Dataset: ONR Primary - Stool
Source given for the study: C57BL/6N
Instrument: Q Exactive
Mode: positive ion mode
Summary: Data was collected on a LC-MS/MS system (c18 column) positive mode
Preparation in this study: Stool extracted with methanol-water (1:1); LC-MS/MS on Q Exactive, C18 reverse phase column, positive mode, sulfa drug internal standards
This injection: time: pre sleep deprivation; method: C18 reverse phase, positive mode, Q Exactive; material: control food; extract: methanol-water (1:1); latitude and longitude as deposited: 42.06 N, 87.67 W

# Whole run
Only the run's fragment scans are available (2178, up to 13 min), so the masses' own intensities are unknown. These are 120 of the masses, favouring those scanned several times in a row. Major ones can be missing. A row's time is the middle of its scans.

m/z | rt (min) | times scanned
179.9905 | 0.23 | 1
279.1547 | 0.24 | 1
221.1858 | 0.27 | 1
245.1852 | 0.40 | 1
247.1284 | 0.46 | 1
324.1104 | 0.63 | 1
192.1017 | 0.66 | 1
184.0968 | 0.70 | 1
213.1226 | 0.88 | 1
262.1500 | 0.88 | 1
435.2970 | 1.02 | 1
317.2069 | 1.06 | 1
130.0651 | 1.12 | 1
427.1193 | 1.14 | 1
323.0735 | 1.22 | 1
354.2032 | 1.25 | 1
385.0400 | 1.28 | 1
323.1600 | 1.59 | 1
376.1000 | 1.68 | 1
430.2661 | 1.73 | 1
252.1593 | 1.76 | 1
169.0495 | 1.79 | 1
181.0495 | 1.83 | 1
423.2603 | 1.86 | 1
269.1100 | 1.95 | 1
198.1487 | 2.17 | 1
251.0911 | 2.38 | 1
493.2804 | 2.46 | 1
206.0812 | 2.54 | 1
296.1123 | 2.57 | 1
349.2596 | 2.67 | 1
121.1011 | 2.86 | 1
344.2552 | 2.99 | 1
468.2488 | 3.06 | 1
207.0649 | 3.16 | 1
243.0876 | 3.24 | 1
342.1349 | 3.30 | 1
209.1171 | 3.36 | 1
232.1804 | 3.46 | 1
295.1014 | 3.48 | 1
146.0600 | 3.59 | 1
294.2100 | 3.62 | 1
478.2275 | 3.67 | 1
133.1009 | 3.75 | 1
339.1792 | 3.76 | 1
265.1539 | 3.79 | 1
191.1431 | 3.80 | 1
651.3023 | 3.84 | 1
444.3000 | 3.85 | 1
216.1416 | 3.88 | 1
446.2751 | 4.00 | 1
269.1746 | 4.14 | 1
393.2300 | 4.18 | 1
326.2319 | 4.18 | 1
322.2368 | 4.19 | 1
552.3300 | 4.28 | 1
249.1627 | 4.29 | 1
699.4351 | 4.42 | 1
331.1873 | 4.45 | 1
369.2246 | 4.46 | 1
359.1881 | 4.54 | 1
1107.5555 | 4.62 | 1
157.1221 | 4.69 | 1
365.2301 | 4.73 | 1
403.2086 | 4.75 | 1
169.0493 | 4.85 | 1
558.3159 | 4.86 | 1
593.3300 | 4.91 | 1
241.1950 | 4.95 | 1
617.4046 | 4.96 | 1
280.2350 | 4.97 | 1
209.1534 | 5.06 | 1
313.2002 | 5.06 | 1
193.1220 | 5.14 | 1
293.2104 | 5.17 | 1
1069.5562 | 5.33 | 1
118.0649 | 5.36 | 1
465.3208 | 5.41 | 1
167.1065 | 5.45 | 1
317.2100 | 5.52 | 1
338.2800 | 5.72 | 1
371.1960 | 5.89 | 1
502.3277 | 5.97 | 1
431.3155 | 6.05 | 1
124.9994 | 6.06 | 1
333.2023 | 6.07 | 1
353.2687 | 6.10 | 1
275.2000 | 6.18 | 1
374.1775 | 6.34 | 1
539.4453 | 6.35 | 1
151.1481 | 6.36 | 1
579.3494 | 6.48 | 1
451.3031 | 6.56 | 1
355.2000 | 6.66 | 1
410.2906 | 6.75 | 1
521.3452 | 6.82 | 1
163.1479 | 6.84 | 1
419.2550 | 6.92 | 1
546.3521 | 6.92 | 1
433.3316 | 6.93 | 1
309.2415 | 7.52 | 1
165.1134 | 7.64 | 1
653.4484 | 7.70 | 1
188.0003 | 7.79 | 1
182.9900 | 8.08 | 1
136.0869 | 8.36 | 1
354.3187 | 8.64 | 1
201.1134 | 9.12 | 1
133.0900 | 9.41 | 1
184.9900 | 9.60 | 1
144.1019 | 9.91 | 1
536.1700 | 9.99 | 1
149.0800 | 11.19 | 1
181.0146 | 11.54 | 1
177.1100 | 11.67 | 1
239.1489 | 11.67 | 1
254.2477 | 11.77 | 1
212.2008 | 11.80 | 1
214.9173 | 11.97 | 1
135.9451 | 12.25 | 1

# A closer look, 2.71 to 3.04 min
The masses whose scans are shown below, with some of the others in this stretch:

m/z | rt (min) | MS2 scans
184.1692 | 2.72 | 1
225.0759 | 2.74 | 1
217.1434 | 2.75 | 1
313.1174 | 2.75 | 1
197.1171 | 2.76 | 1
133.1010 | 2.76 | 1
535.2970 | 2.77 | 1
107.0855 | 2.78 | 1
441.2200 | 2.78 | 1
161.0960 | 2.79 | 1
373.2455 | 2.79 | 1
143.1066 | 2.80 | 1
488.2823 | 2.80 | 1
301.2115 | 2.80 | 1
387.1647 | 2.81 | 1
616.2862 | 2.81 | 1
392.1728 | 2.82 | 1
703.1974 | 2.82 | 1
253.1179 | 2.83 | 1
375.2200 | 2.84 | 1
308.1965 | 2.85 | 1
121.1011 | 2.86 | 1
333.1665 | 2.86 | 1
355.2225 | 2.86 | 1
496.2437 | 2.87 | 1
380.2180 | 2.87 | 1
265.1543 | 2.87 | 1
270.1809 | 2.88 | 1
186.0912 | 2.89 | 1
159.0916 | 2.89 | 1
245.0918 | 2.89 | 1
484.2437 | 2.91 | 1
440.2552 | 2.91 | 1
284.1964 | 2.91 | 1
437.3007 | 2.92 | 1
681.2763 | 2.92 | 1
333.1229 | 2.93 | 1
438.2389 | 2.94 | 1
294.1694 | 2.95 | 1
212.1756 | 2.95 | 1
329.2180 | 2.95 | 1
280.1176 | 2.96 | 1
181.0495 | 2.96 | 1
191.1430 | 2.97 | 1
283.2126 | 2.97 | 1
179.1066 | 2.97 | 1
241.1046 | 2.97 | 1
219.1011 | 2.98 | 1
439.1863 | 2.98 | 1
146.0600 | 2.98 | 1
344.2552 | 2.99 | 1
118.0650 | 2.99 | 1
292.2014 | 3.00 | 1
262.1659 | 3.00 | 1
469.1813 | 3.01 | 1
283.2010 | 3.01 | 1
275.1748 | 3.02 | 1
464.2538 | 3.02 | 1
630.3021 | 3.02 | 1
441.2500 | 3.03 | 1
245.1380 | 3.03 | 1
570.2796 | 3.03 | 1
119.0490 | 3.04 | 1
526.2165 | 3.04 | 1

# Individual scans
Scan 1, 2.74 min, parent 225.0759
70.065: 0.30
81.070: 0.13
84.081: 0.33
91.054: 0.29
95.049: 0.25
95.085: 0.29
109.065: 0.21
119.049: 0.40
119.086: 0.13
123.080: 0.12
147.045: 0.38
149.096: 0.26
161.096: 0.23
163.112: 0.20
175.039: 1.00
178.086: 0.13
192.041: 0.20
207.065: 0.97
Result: Precursor loses H2O to 207.065. Low-mass fragments fit 149.096 C10H13O+, 123.080 C8H11O+, 119.086 C9H11+, 109.065 C7H9O+, 95.085 C7H11+, 95.049 C6H7O+, 91.054 C7H7+, 81.070 C6H9+, 70.065 C4H8N+. Commonly read as 91.054 (benzyl or tropylium), 70.065 (proline immonium), though other structures fit.

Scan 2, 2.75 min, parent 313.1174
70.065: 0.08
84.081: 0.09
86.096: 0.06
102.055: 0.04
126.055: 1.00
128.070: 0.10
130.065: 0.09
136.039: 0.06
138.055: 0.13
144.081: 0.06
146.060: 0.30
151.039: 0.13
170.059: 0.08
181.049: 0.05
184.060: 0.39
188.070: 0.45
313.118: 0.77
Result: Likely formula C17H16N2O4 ([M+H]+, ion C17H17N2O4+).
Ranked candidates for C17H16N2O4 [M+H]+: Calipyridone C, Cc1cc(O)cc(=O)n1C(Cc1c[nH]c2ccccc12)C(=O)O 0.50; 2-(2,6-dihydroxyanilino)-3-(1H-indol-3-yl)propanoic acid, O=C(O)C(Cc1c[nH]c2ccccc12)Nc1c(O)cccc1O 0.03; something else 0.47
Peaks: 70.065 = C4H8N+; 84.081 = C5H10N+; 102.055 = C4H8NO2+; 126.055 = C6H8NO2+; 128.070 = C6H10NO2+; 130.065 = C9H8N+; 136.039 = C7H6NO2+; 138.055 = C7H8NO2+; 144.081 = C10H10N+; 146.060 = C9H8NO+; 151.039 = C8H7O3+; 170.059 = C11H8NO+; 181.049 = C9H9O4+; 184.060 = C8H10NO4+; 188.070 = C11H10NO2+; 313.118 = precursor

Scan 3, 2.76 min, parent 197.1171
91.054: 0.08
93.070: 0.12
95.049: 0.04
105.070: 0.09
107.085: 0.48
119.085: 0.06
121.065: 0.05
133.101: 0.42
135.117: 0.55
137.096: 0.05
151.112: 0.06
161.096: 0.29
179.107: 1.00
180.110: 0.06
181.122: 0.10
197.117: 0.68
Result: Level 2: Loliolide | C11H16O3 | [M+H]+ | CC1(C)CC(O)CC2(C)OC(=O)C=C12. Belongs to Organoheterocyclic compounds / Benzofurans.
Peaks: 91.054 = C7H7+; 93.070 = C7H9+; 95.049 = C6H7O+; 105.070 = C8H9+ loss of C3H8O3; 107.085 = C8H11+ loss of C3H6O3; 119.085 = C9H11+ loss of C2H6O3; 121.065 = C8H9O+ loss of C3H8O2; 133.101 = C10H13+ loss of CH2O2 + H2O; 135.117 = C10H15+ loss of CH2O3; 137.096 = C9H13O+ loss of C2H4O2; 151.112 = C10H15O+ loss of CH2O2; 161.096 = C11H13O+ loss of 2 H2O; 179.107 = C11H15O2+ loss of H2O; 197.117 = precursor

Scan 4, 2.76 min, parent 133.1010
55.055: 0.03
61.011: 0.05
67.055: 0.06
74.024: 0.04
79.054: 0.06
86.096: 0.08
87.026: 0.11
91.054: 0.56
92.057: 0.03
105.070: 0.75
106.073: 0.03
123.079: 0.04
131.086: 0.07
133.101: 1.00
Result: The ion is best explained as C10H13+.
Peaks: 55.055 = C4H7+ loss of C6H6; 67.055 = C5H7+ loss of C5H6; 79.054 = C6H7+ loss of C4H6; 91.054 = C7H7+ loss of C3H6; 105.070 = C8H9+ loss of C2H4; 133.101 = precursor

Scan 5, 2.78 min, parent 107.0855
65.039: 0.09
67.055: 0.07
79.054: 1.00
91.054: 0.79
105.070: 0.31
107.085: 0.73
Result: Ion formula C8H11+; adduct and structure open. May be an in-source fragment.
Peaks: 65.039 = C5H5+ loss of C3H6; 67.055 = C5H7+ loss of C3H4; 79.054 = C6H7+ loss of C2H4; 91.054 = C7H7+ loss of CH4; 107.085 = precursor

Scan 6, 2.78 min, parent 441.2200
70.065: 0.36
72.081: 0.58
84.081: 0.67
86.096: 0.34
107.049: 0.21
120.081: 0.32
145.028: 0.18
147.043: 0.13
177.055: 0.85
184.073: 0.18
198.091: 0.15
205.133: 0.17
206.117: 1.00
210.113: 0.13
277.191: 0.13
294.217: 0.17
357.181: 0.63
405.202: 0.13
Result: Low-mass fragments fit 120.081 C8H10N+, 107.049 C7H7O+, 86.096 C5H12N+, 84.081 C5H10N+, 72.081 C4H10N+, 70.065 C4H8N+. Commonly read as 120.081 (phenylalanine immonium), 84.081 (lysine or pipecolate immonium), 70.065 (proline immonium), though other structures fit.

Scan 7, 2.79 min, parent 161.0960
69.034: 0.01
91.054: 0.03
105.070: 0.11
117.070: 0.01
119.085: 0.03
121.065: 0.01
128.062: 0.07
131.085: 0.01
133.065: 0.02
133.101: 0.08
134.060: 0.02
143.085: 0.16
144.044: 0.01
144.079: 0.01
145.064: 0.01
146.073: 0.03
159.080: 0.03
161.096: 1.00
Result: Comes out with scan 3, and the two masses fit one molecule, C11H16O3, as [M+H]+ there and [M+H-2H2O]+ here. So this ion is probably C11H13O+.
Peaks: 69.034 = C4H5O+ loss of C7H8; 91.054 = C7H7+ loss of C4H6O; 105.070 = C8H9+ loss of C3H4O; 117.070 = C9H9+ loss of C2H4O; 119.085 = C9H11+ loss of C2H2O; 121.065 = C8H9O+ loss of C3H4; 128.062 = C10H8+•; 131.085 = C10H11+ loss of CH2O; 133.065 = C9H9O+ loss of C2H4; 133.101 = C10H13+ loss of CO; 143.085 = C11H11+ loss of H2O; 145.064 = C10H9O+ loss of CH4; 146.073 = C10H10O+•; 161.096 = precursor

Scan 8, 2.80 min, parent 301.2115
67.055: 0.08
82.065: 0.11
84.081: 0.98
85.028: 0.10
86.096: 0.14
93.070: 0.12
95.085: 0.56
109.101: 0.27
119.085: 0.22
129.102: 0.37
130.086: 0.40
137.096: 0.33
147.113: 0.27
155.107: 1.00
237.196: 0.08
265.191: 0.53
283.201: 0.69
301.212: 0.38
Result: Likely formula C15H28N2O4 ([M+H]+, ion C15H29N2O4+).
Ranked candidates for C15H28N2O4 [M+H]+: 6-amino-2-(4-oxononanoylamino)hexanoic acid, CCCCCC(=O)CCC(=O)NC(CCCCN)C(=O)O 0.12; 6-amino-2-(8-oxononanoylamino)hexanoic acid, CC(=O)CCCCCCC(=O)NC(CCCCN)C(=O)O 0.10; something else 0.78
Peaks: 67.055 = C5H7+; 82.065 = C5H8N+; 84.081 = C5H10N+; 85.028 = C4H5O2+; 86.096 = C5H12N+; 93.070 = C7H9+; 95.085 = C7H11+; 109.101 = C8H13+; 119.085 = C9H11+; 129.102 = C6H13N2O+; 130.086 = C6H12NO2+; 137.096 = C9H13O+; 147.113 = C6H15N2O2+; 155.107 = C9H15O2+; 237.196 = C14H25N2O+ loss of CH2O2 + H2O; 265.191 = C15H25N2O2+ loss of 2 H2O; 283.201 = C15H27N2O3+ loss of H2O; 301.212 = precursor

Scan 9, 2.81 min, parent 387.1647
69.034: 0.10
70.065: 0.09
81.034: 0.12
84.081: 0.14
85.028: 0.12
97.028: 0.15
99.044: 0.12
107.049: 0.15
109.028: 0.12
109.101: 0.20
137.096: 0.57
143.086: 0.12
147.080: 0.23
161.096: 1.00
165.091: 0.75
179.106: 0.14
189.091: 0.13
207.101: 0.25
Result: Best formula C18H26O9 as [M+H]+; not identified further.
Peaks: 69.034 = C4H5O+; 81.034 = C5H5O+; 85.028 = C4H5O2+; 97.028 = C5H5O2+; 99.044 = C5H7O2+; 107.049 = C7H7O+; 109.028 = C6H5O2+; 109.101 = C8H13+; 137.096 = C9H13O+; 143.086 = C11H11+; 147.080 = C10H11O+; 161.096 = C11H13O+; 165.091 = C10H13O2+; 179.106 = C11H15O2+; 189.091 = C12H13O2+; 207.101 = C12H15O3+

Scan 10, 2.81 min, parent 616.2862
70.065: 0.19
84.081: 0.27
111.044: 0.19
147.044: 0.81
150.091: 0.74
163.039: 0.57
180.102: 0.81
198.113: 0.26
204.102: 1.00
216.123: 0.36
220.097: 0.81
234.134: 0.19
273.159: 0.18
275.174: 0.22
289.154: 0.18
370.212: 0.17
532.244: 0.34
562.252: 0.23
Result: Likely formula C31H41N3O10 ([M+H]+, ion C31H42N3O10+).
Ranked candidates for C31H41N3O10 [M+H]+: O=C(C=Cc1ccc(O)cc1)NCCCN(CCCCNCC(=O)C(O)C(O)C(O)CO)C(=O)C=Cc1ccc(O)c(O)c1 (in silico) 0.12; something else 0.88
Peaks: 70.065 = C4H8N+; 84.081 = C5H10N+; 111.044 = C6H7O2+; 147.044 = C9H7O2+; 150.091 = C9H12NO+; 163.039 = C9H7O3+; 180.102 = C10H14NO2+; 198.113 = C10H16NO3+; 204.102 = C12H14NO2+; 216.123 = C10H18NO4+; 220.097 = C12H14NO3+; 234.134 = C10H20NO5+; 273.159 = C16H21N2O2+; 275.174 = C16H23N2O2+; 289.154 = C16H21N2O3+; 370.212 = C21H28N3O3+; 532.244 = C30H34N3O6+; 562.252 = C28H38N2O10+•

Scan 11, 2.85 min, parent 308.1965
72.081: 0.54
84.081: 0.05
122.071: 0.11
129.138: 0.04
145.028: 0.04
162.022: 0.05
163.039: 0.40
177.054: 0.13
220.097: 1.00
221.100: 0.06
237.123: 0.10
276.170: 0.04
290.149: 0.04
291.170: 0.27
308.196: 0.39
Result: Ion formula C16H26N3O3+; adduct and structure open.
Peaks: 72.081 = C4H10N+; 84.081 = C5H10N+; 122.071 = C6H8N3+; 129.138 = C7H17N2+; 145.028 = C9H5O2+; 163.039 = C9H7O3+; 177.054 = C10H9O3+; 220.097 = C12H14NO3+ loss of C4H12N2; 237.123 = C12H17N2O3+ loss of C4H9N; 276.170 = C15H22N3O2+ loss of CH4O; 291.170 = C16H23N2O3+ loss of NH3; 308.196 = precursor

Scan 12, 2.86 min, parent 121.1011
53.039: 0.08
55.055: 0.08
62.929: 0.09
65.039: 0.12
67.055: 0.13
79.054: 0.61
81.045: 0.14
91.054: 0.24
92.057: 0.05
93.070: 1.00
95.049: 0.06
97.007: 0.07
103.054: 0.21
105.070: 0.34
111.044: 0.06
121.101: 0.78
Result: Ion formula C9H13+; adduct and structure open. May be an in-source fragment.
Peaks: 53.039 = C4H5+ loss of C5H8; 55.055 = C4H7+ loss of C5H6; 65.039 = C5H5+ loss of C4H8; 67.055 = C5H7+ loss of C4H6; 79.054 = C6H7+ loss of C3H6; 91.054 = C7H7+ loss of C2H6; 93.070 = C7H9+ loss of C2H4; 105.070 = C8H9+ loss of CH4; 121.101 = precursor

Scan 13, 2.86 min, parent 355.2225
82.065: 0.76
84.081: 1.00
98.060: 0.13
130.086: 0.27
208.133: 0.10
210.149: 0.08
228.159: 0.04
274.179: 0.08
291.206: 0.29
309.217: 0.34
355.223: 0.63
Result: Tentative composition C18H31N2O5+. This ion alone may not settle the call.
Peaks: 82.065 = C5H8N+; 84.081 = C5H10N+; 98.060 = C5H8NO+; 130.086 = C6H12NO2+; 208.133 = C12H18NO2+; 210.149 = C12H20NO2+; 228.159 = C12H22NO3+; 274.179 = C17H24NO2+; 291.206 = C17H27N2O2+ loss of CH2O2 + H2O; 309.217 = C17H29N2O3+ loss of CH2O2; 355.223 = precursor

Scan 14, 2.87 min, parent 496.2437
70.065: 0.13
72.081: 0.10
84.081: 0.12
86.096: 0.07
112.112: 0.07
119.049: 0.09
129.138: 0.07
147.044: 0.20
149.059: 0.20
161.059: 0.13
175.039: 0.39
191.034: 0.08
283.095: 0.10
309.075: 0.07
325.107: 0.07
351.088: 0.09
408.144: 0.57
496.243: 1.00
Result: Likely formula C27H33N3O6 ([M+H]+, ion C27H34N3O6+).
Peaks: 70.065 = C4H8N+; 72.081 = C4H10N+; 84.081 = C5H10N+; 86.096 = C5H12N+; 112.112 = C7H14N+; 119.049 = C8H7O+; 129.138 = C7H17N2+; 147.044 = C9H7O2+; 149.059 = C9H9O2+; 161.059 = C10H9O2+; 175.039 = C10H7O3+; 191.034 = C10H7O4+; 283.095 = C17H15O4+; 309.075 = C18H13O5+; 325.107 = C19H17O5+; 408.144 = C23H22NO6+ loss of C4H12N2; 496.243 = precursor

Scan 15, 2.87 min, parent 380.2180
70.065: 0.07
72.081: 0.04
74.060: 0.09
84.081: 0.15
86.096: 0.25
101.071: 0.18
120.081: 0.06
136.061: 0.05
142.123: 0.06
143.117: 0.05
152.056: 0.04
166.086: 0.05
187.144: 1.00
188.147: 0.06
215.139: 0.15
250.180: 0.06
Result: Likely formula C19H29N3O5 ([M+H]+, ion C19H30N3O5+). Likely class: Polypeptides.
Ranked candidates for C19H29N3O5 [M+H]+: Thr-Ile-Phe, CCC(C)C(NC(=O)C(N)C(C)O)C(=O)NC(Cc1ccccc1)C(=O)O 0.44; Thr-Leu-Phe, CC(C)CC(NC(=O)C(N)C(C)O)C(=O)NC(Cc1ccccc1)C(=O)O 0.07; something else 0.49
Peaks: 70.065 = C4H8N+; 72.081 = C4H10N+; 74.060 = C3H8NO+; 84.081 = C5H10N+; 86.096 = C5H12N+; 101.071 = C4H9N2O+; 120.081 = C8H10N+; 142.123 = C8H16NO+; 143.117 = C7H15N2O+; 166.086 = C9H12NO2+; 187.144 = C9H19N2O2+; 215.139 = C10H19N2O3+; 250.180 = C15H24NO2+

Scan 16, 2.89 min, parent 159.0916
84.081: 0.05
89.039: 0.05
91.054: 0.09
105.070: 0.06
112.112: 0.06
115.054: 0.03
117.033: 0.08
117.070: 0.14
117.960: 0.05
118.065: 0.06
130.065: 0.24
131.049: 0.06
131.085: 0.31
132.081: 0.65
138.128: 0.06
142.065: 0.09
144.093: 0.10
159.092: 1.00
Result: Ion formula C10H11N2+; adduct and structure open.
Peaks: 89.039 = C7H5+ loss of C3H6N2; 91.054 = C7H7+ loss of C3H4N2; 105.070 = C8H9+ loss of C2H2N2; 115.054 = C9H7+ loss of CH4N2; 117.070 = C9H9+ loss of CH2N2; 118.065 = C8H8N+ loss of C2H3N; 130.065 = C9H8N+ loss of CH3N; 132.081 = C9H10N+ loss of HCN; 142.065 = C10H8N+ loss of NH3; 159.092 = precursor

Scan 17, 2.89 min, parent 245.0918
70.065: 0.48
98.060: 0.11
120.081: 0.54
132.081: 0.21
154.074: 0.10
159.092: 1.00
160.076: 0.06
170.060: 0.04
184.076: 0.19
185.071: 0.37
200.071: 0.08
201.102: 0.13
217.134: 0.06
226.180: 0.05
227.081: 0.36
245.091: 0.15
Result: Ion formula C13H13N2O3+; adduct and structure open.
Peaks: 70.065 = C4H8N+; 98.060 = C5H8NO+; 120.081 = C8H10N+; 132.081 = C9H10N+; 159.092 = C10H11N2+ loss of C3H2O3; 160.076 = C10H10NO+ loss of C3H3NO2; 170.060 = C11H8NO+ loss of C2H5NO2; 184.076 = C12H10NO+ loss of CH3NO2; 185.071 = C11H9N2O+ loss of C2H4O2; 200.071 = C12H10NO2+ loss of CH3NO; 201.102 = C12H13N2O+ loss of CO2; 227.081 = C13H11N2O2+ loss of H2O; 245.091 = precursor

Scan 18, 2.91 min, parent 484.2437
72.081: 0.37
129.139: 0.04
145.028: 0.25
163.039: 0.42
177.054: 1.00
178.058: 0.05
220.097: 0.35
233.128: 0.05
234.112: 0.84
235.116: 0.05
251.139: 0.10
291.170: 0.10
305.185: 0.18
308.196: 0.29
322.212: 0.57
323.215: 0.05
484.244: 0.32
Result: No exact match. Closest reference: Coumaroyl,Caffeoyl-spermidine, O=C(C=Cc1ccc(O)c(O)c1)NCCCCNCCCNC(=O)C=Cc1ccc(O)cc1 ([M+H]+ 454.2336), shifted by +30.0106 (+CH2O). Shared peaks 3, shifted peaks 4. So [M+H]+ of C26H33N3O6. The formula is firmer than the structure.
Peaks: 163.039 = C9H7O3+; 177.054 = C10H9O3+; 220.097 = C12H14NO3+; 234.112 = C13H16NO3+; 305.185 = C17H25N2O3+; 308.196 = C16H26N3O3+; 322.212 = C17H28N3O3+; 484.244 = precursor

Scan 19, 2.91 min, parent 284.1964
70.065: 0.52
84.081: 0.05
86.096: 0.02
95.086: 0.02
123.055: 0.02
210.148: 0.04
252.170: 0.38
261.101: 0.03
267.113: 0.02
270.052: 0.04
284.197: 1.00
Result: Ion C14H26N3O3+; neutral C14H25N3O3, RDBE 4; structure open.
Peaks: 70.065 = C4H8N+; 84.081 = C5H10N+; 86.096 = C5H12N+; 95.086 = C7H11+; 123.055 = C6H7N2O+; 210.148 = C12H20NO2+ loss of C2H6N2O; 252.170 = C13H22N3O2+ loss of CH4O; 284.197 = precursor

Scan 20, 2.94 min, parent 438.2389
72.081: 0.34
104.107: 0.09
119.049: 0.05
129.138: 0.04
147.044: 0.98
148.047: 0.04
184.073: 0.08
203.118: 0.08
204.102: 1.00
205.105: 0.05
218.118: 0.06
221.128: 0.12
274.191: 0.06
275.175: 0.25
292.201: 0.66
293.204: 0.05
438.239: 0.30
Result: C25H31N3O4, [M+H]+: Dicoumaroyl Spermidine or an isomer (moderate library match). O=C(C=Cc1ccc(O)cc1)NCCCCNCCCNC(=O)C=Cc1ccc(O)cc1. Compound class: Benzenoids / Benzene and substituted derivatives.
Peaks: 72.081 = C4H10N+; 119.049 = C8H7O+; 129.138 = C7H17N2+; 147.044 = C9H7O2+; 203.118 = C12H15N2O+; 204.102 = C12H14NO2+; 221.128 = C12H17N2O2+; 274.191 = C16H24N3O+; 275.175 = C16H23N2O2+; 292.201 = C16H26N3O2+; 438.239 = precursor

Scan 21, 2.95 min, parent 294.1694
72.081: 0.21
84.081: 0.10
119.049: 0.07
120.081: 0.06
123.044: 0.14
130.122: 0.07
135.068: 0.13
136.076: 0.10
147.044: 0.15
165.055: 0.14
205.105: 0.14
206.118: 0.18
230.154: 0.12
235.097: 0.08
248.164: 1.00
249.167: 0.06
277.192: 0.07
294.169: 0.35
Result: Ion formula C16H24NO4+; adduct and structure open.
Peaks: 72.081 = C4H10N+; 84.081 = C5H10N+; 119.049 = C8H7O+; 120.081 = C8H10N+; 123.044 = C7H7O2+; 130.122 = C7H16NO+; 135.068 = C8H9NO+•; 136.076 = C8H10NO+; 147.044 = C9H7O2+; 165.055 = C9H9O3+; 206.118 = C12H16NO2+ loss of C4H8O2; 230.154 = C15H20NO+ loss of CH2O2 + H2O; 235.097 = C13H15O4+ loss of C3H9N; 248.164 = C15H22NO2+ loss of CH2O2; 294.169 = precursor

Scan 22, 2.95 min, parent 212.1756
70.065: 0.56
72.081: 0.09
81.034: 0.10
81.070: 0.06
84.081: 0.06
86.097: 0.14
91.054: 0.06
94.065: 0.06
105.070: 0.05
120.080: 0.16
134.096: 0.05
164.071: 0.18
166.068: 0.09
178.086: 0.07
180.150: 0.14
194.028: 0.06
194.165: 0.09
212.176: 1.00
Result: Precursor loses H2O to 194.165, CH4O to 180.150. Low-mass fragments fit 94.065 C6H8N+, 86.097 C5H12N+, 84.081 C5H10N+, 81.070 C6H9+, 81.034 C5H5O+, 72.081 C4H10N+, 70.065 C4H8N+. Commonly read as 86.097 (leucine or isoleucine immonium), 70.065 (proline immonium), though other structures fit.

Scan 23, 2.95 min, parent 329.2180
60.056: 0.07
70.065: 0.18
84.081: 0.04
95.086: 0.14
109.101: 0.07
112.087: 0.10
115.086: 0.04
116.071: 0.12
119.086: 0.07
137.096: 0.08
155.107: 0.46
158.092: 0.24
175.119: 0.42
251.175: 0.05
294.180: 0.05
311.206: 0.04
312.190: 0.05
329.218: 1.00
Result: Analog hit: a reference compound | CCCC=CC(=O)NC(CCCNC(=N)N)C(=O)O | [M+H]+ | delta +58.0419 | +C3H6O. 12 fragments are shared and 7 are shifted. So [M+H]+ of C15H28N4O4. The link is tentative.
Peaks: 70.065 = C4H8N+; 84.081 = C5H10N+; 112.087 = C5H10N3+; 115.086 = C5H11N2O+; 116.071 = C5H10NO2+; 137.096 = C9H13O+; 155.107 = C9H15O2+; 158.092 = C6H12N3O2+; 175.119 = C6H15N4O2+; 251.175 = C14H23N2O2+ loss of CH6N2O2; 329.218 = precursor

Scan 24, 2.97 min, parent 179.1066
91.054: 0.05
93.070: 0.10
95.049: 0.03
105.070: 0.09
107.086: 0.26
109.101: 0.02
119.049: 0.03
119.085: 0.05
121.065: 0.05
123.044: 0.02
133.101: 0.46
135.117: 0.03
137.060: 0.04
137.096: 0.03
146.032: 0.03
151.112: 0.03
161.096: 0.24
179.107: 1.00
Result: Ion formula C11H15O2+; adduct and structure open.
Peaks: 91.054 = C7H7+ loss of C4H8O2; 93.070 = C7H9+ loss of C4H6O2; 95.049 = C6H7O+ loss of C5H8O; 105.070 = C8H9+ loss of C3H6O2; 107.086 = C8H11+ loss of C3H4O2; 109.101 = C8H13+ loss of C3H2O2; 119.049 = C8H7O+ loss of C3H8O; 119.085 = C9H11+ loss of C2H4O2; 121.065 = C8H9O+ loss of C3H6O; 123.044 = C7H7O2+ loss of C4H8; 133.101 = C10H13+ loss of CH2O2; 135.117 = C10H15+ loss of CO2; 137.060 = C8H9O2+ loss of C3H6; 137.096 = C9H13O+ loss of C2H2O; 151.112 = C10H15O+ loss of CO; 161.096 = C11H13O+ loss of H2O; 179.107 = precursor

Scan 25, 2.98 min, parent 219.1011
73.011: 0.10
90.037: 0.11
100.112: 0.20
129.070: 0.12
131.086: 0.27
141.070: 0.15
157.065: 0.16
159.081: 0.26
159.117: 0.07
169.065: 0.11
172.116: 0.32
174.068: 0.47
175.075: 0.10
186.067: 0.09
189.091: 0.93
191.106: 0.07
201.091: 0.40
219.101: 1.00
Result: Ion formula C13H15O3+; adduct and structure open.
Peaks: 129.070 = C10H9+ loss of C3H6O3; 131.086 = C10H11+ loss of C3H4O3; 141.070 = C11H9+ loss of C2H6O3; 157.065 = C11H9O+ loss of C2H6O2; 159.081 = C11H11O+ loss of C2H4O2; 169.065 = C12H9O+; 174.068 = C11H10O2+•; 175.075 = C11H11O2+ loss of C2H4O; 186.067 = C12H10O2+•; 189.091 = C12H13O2+ loss of CH2O; 191.106 = C12H15O2+ loss of CO; 201.091 = C13H13O2+ loss of H2O; 219.101 = precursor

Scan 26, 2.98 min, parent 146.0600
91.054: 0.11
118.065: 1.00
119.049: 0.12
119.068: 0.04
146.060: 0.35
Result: Ion formula C9H8NO+; adduct and structure open. May be an in-source fragment.
Peaks: 91.054 = C7H7+ loss of C2HNO; 118.065 = C8H8N+ loss of CO; 119.049 = C8H7O+ loss of HCN; 146.060 = precursor

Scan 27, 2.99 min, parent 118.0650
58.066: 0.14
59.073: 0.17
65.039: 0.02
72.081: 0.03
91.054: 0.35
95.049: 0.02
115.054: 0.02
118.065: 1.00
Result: Ion formula C8H8N+; adduct and structure open. Likely class: Indoles and derivatives.
Peaks: 65.039 = C5H5+ loss of C3H3N; 91.054 = C7H7+ loss of HCN; 118.065 = precursor

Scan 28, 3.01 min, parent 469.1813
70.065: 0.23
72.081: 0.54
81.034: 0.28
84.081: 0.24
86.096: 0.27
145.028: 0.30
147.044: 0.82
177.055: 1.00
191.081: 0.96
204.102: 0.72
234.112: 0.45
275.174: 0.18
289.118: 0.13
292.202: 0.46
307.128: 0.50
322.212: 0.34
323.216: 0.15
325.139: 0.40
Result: Precursor loses C6H10O5 to 307.128, C6H12O6 to 289.118. Low-mass fragments fit 86.096 C5H12N+, 84.081 C5H10N+, 81.034 C5H5O+, 72.081 C4H10N+, 70.065 C4H8N+. Commonly read as 84.081 (lysine or pipecolate immonium), 70.065 (proline immonium), though other structures fit.

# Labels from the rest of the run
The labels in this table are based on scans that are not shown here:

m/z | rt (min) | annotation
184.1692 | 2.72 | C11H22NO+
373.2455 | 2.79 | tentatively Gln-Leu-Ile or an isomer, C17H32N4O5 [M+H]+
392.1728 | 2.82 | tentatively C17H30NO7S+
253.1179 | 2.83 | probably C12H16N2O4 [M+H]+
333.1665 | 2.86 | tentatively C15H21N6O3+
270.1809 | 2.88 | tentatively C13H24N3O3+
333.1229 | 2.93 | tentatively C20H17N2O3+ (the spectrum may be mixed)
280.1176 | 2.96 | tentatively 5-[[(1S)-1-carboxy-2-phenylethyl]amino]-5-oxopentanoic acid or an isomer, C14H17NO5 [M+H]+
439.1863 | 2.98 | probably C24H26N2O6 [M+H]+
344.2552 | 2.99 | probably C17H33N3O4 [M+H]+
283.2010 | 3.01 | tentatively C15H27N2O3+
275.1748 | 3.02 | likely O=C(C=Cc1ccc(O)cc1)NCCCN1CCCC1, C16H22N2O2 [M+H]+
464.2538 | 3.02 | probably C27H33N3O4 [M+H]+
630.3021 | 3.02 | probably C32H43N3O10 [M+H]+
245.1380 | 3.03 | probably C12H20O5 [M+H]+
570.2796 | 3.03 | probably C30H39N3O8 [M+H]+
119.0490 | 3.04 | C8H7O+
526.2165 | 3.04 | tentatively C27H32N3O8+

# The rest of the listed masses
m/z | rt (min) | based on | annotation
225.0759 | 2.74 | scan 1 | unknown
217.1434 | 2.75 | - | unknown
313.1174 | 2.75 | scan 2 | probably C17H16N2O4 [M+H]+
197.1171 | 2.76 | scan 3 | putatively Loliolide, C11H16O3 [M+H]+
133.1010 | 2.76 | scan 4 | C10H13+
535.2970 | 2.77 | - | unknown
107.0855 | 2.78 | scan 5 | C8H11+
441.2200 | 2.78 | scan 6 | unknown
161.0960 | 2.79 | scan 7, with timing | probably [M+H-2H2O]+ of the molecule that gives 197.1171 (putatively Loliolide)
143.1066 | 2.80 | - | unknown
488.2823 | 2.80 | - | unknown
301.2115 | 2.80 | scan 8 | probably C15H28N2O4 [M+H]+
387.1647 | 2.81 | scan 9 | probably C18H26O9 [M+H]+
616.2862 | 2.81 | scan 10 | probably C31H41N3O10 [M+H]+
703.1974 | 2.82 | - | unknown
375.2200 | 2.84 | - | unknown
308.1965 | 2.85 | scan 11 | C16H26N3O3+
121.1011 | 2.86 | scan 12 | C9H13+
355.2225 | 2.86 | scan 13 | tentatively C18H31N2O5+
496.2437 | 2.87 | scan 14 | probably C27H33N3O6 [M+H]+
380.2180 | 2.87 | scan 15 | probably C19H29N3O5 [M+H]+
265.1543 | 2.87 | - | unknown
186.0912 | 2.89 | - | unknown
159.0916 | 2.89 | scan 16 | C10H11N2+
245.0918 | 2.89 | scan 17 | C13H13N2O3+
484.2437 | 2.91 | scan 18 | probably C26H33N3O6 [M+H]+
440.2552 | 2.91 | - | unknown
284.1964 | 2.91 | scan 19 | C14H26N3O3+
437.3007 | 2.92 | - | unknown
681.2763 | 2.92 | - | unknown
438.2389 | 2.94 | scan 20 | tentatively Dicoumaroyl Spermidine or an isomer, C25H31N3O4 [M+H]+
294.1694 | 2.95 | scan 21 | C16H24NO4+
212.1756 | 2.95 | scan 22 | unknown
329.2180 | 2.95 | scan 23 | probably C15H28N4O4 [M+H]+
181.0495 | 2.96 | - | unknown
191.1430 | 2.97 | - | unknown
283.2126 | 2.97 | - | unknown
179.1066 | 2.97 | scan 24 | C11H15O2+
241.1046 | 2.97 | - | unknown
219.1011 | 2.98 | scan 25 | C13H15O3+
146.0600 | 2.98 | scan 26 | C9H8NO+
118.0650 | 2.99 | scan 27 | C8H8N+
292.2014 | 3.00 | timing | probably [M+NH4]+ of the molecule that gives 275.1748 (likely O=C(C=Cc1ccc(O)cc1)NCCCN1CCCC1)
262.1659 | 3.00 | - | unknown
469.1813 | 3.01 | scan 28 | unknown
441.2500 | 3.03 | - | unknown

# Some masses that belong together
- At 2.76 min, 2 masses probably come from one molecule, putatively Loliolide (C11H16O3): 197.1171 [M+H]+ and 161.0960 [M+H-2H2O]+.
- At 3.02 min, 2 masses probably come from one molecule, likely O=C(C=Cc1ccc(O)cc1)NCCCN1CCCC1 (C16H22N2O2): 275.1748 [M+H]+ and 292.2014 [M+NH4]+.